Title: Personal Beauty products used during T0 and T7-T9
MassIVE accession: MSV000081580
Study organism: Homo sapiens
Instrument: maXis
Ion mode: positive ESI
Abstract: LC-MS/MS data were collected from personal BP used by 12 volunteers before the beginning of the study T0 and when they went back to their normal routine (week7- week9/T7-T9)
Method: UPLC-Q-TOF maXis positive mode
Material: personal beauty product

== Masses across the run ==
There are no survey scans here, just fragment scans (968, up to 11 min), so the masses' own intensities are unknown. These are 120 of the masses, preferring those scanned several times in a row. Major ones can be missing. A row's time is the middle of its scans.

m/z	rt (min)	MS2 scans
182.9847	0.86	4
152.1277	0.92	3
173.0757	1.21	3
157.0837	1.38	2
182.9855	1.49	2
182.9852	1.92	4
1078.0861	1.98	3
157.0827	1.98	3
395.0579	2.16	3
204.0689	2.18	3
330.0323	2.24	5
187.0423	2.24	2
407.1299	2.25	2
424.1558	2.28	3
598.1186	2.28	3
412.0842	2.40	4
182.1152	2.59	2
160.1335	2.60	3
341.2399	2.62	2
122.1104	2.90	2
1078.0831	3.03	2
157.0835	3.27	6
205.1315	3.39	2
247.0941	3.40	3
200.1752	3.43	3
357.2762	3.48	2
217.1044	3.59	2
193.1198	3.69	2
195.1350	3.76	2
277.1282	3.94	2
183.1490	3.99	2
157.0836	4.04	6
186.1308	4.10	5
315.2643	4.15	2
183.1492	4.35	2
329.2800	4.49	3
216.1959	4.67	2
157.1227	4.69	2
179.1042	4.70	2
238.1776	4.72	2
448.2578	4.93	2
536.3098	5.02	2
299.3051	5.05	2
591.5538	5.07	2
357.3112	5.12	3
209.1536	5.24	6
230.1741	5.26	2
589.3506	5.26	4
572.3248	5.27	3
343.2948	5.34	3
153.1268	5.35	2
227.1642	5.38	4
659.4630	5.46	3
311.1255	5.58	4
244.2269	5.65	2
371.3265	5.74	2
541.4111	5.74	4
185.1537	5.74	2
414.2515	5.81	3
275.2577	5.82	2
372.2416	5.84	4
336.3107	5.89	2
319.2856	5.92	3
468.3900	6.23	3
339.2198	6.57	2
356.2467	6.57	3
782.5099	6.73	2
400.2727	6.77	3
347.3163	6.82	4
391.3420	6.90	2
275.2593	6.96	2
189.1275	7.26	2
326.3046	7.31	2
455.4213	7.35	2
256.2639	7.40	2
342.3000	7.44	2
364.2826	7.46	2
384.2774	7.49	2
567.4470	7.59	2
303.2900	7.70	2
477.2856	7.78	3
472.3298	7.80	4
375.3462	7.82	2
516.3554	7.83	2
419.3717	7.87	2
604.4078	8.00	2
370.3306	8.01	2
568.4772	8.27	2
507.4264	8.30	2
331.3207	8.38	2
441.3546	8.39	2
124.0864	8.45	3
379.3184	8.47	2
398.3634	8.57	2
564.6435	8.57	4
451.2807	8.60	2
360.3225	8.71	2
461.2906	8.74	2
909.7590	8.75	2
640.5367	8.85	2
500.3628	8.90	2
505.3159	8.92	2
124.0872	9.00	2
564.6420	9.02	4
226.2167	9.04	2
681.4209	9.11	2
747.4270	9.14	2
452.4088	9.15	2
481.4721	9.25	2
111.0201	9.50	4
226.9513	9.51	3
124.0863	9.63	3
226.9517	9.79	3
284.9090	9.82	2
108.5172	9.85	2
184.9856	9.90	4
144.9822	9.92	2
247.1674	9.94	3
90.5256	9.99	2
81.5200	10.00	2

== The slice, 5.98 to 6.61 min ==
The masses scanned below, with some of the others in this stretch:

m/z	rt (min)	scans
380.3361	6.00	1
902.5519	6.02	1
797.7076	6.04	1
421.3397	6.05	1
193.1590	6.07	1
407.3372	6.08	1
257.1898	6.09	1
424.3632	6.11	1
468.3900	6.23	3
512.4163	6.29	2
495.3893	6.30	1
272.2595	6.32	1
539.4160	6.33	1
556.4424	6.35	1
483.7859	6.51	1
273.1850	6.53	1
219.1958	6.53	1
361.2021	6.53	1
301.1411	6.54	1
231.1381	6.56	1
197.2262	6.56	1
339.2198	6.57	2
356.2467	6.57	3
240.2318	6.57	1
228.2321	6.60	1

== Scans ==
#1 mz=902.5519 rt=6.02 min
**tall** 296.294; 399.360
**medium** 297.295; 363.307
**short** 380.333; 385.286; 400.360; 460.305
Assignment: Tentatively CCCCCCCCCCCCOCCOCCOCCOCCOS(=O)(=O)O or a related isomer (C20H42O8S, [2M+NH4]+). Likely class: Organic sulfuric acids and derivatives. This ion alone may not settle the call.

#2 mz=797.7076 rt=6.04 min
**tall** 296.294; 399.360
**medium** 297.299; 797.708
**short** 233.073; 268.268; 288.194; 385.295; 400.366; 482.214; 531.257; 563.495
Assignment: Ion formula C46H93N4O6+; adduct and structure open.

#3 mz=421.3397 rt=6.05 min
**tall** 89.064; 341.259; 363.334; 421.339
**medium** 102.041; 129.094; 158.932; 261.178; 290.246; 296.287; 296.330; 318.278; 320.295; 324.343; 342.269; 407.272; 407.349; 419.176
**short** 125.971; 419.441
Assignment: Ion formula C23H46N2NaO3+; adduct and structure open. This ion alone may not settle the call.

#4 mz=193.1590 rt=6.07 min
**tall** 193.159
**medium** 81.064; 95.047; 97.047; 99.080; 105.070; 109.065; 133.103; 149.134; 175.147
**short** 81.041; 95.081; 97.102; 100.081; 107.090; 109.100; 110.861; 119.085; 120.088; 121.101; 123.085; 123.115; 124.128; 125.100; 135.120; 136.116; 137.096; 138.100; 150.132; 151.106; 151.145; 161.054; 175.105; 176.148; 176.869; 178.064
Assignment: Losses from the precursor: C4H8 to 137.096. Ion formula C13H21O+; adduct and structure open.

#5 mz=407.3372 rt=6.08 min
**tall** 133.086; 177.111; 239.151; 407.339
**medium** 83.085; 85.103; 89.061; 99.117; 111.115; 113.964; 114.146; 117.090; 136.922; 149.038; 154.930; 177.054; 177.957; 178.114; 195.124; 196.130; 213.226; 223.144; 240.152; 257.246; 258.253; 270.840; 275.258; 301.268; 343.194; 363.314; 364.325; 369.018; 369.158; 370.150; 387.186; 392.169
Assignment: Tentatively Laureth-5, CCCCCCCCCCCCOCCOCCOCCOCCOCCO or a related isomer (C22H46O6, [M+H]+). Likely class: Organooxygen compounds.
Candidates for C22H46O6 [M+H]+, with the chance of each:
Laureth-5, CCCCCCCCCCCCOCCOCCOCCOCCOCCO 0.40
CCCCCCCC(C)CCCOCCOCCOCCOCCOCCO 0.13
CCCCCCC(C)CCCCOCCOCCOCCOCCOCCO 0.05
not listed 0.42

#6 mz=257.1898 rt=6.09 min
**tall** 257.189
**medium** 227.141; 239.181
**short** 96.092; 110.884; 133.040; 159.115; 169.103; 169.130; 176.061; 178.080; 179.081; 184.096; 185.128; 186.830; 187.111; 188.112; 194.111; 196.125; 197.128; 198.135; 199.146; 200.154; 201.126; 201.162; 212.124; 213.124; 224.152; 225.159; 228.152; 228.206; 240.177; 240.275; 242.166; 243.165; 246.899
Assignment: Losses from the precursor: C4H8 to 201.126. Ion formula C18H25O+; adduct and structure open.

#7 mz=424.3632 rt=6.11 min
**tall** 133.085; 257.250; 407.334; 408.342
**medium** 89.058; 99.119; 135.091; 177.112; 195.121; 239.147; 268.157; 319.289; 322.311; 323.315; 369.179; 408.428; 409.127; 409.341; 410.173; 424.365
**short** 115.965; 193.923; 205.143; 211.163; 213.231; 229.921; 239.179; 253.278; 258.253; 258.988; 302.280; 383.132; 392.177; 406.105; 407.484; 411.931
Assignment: Appears at about the same time as scan 5, and the two masses fit one molecule, C22H46O6, as [M+H]+ there and [M+NH4]+ here. Losses from the precursor: NH3 to 407.334. Likely Laureth-5, CCCCCCCCCCCCOCCOCCOCCOCCOCCO or a close isomer (C22H46O6, [M+NH4]+).

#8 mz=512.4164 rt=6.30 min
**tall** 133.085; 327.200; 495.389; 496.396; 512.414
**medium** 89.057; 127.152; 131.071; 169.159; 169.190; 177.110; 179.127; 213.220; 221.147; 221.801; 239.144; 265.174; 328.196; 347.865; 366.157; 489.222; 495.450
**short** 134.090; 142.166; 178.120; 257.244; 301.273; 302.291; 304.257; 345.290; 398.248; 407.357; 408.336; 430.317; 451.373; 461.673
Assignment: Losses from the precursor: NH3 to 495.389. Tentatively Dodecylheptaglycol, CCCCCCCCCCCCOCCOCCOCCOCCOCCOCCOCCO or a related isomer (C26H54O8, [M+NH4]+).

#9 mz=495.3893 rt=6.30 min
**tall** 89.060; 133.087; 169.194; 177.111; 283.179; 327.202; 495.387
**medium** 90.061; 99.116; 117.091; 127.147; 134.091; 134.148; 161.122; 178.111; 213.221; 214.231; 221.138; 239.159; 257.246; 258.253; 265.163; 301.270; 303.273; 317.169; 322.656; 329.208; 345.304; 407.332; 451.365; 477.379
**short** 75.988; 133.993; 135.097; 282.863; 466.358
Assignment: Elutes with scan 8, and together they fit one molecule, C26H54O8, as [M+NH4]+ there and [M+H]+ here. So this ion is probably C26H55O8+.

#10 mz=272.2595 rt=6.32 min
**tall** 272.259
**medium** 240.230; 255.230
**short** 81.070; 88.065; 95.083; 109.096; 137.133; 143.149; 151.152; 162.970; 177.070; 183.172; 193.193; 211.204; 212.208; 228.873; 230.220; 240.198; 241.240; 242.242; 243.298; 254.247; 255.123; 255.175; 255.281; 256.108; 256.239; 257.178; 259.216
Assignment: Losses from the precursor: H2O to 254.247. C16H34NO2+; most likely C16H33NO2 as [M+H]+. No structure assigned.
Candidates for C16H33NO2 [M+H]+, with the chance of each:
Myristoyl Ethanolamide, CCCCCCCCCCCCCC(=O)NCCO 0.07
not listed 0.93

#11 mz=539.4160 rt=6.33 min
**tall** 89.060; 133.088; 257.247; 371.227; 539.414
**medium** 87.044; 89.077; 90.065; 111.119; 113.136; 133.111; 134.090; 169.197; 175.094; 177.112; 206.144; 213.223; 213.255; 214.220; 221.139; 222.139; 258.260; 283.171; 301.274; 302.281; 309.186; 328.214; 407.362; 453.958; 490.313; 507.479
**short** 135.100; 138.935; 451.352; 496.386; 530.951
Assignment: C28H59O9+; most likely C28H58O9 as [M+H]+. No structure assigned.

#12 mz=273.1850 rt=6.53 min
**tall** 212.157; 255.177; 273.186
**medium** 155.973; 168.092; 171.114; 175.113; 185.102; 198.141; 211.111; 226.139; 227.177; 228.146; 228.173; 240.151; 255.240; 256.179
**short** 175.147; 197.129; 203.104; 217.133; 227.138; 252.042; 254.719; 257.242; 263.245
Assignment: C18H25O2+; most likely C18H24O2 as [M+H]+. No structure assigned.

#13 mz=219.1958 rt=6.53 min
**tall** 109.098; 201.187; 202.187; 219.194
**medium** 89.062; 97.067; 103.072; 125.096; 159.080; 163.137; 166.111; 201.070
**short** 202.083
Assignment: Best ion formula, uncertain: C12H27O3+. Much of the strong signal is not assigned to this ion.

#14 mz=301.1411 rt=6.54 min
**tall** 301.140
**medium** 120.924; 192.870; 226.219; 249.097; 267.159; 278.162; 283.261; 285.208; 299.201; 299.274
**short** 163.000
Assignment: Ion formula C16H22NaO4+; adduct and structure open. This ion alone may not settle the call. Much of the strong signal is not assigned to this ion.

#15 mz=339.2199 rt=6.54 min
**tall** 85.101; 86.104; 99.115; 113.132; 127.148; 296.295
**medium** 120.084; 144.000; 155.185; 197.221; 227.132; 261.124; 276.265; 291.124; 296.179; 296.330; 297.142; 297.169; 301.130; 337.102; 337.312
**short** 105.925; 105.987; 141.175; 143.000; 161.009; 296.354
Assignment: By mass alone: 127.148 C9H19+, 113.132 C8H17+, 99.115 C7H15+, 85.101 C6H13+. No formula scored well. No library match.

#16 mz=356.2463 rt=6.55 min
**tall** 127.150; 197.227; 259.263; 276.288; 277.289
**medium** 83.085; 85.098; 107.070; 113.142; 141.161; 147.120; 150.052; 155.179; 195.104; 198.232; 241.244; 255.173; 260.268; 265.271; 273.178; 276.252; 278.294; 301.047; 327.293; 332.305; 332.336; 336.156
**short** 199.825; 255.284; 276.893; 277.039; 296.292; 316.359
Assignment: Losses from the precursor: SO3 to 276.288. By mass alone: 155.179 C11H23+, 107.070 C4H11O3+, 83.085 C6H11+. No formula scored well. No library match.

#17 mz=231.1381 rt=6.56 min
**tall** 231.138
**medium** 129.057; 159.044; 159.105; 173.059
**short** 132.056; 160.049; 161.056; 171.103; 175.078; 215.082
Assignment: Best ion formula, uncertain: C15H19O2+.

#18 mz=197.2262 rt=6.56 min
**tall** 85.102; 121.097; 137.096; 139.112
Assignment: Best ion formula, uncertain: C14H29+. Much of the strong signal is not assigned to this ion.

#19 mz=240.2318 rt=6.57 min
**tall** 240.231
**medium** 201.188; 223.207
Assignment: Best ion formula, uncertain: C15H30NO+. This ion alone may not settle the call.

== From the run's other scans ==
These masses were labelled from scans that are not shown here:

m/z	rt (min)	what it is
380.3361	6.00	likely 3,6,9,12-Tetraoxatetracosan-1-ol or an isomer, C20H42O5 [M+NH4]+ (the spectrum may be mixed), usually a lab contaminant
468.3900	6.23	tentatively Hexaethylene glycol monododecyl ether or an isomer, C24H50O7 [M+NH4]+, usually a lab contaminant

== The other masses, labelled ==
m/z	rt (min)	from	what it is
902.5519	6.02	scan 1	tentatively CCCCCCCCCCCCOCCOCCOCCOCCOS(=O)(=O)O or an isomer, C20H42O8S [2M+NH4]+, usually a lab contaminant
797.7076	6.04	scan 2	C46H93N4O6+
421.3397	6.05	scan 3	probably C23H46N2NaO3+
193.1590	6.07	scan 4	probably C13H21O+
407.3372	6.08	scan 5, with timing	probably [M+H]+ of the molecule that gives 424.3632 (likely Laureth-5 or an isomer), usually a lab contaminant
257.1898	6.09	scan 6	probably C18H25O+
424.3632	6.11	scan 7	likely Laureth-5 or an isomer, C22H46O6 [M+NH4]+, usually a lab contaminant
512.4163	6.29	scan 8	tentatively Dodecylheptaglycol or an isomer, C26H54O8 [M+NH4]+, usually a lab contaminant
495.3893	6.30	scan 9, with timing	probably [M+H]+ of the molecule that gives 512.4163 (tentatively Dodecylheptaglycol or an isomer), usually a lab contaminant
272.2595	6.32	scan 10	probably C16H33NO2 [M+H]+
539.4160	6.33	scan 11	probably C28H58O9 [M+H]+
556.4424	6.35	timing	probably [M+NH4]+ of the molecule that gives 539.4160 (C28H58O9)
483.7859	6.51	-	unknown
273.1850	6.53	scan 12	probably C18H24O2 [M+H]+
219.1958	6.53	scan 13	tentatively C12H27O3+ (the spectrum may be mixed)
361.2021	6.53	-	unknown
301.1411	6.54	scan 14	probably C16H22NaO4+ (the spectrum may be mixed)
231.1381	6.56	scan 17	tentatively C15H19O2+
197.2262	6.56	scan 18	tentatively C14H29+ (the spectrum may be mixed)
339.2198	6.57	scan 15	unknown
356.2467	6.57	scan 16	unknown
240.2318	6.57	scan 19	tentatively C15H30NO+
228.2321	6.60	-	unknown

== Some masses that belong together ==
- At 6.11 min, 2 masses probably come from one molecule, likely Laureth-5 or an isomer (C22H46O6), usually a lab contaminant: 424.3632 [M+NH4]+ and 407.3372 [M+H]+.
- At 6.29 min, 2 masses probably come from one molecule, tentatively Dodecylheptaglycol or an isomer (C26H54O8), usually a lab contaminant: 512.4163 [M+NH4]+ and 495.3893 [M+H]+.
- At 6.33 min, 2 masses probably come from one molecule, C28H58O9: 539.4160 [M+H]+ and 556.4424 [M+NH4]+.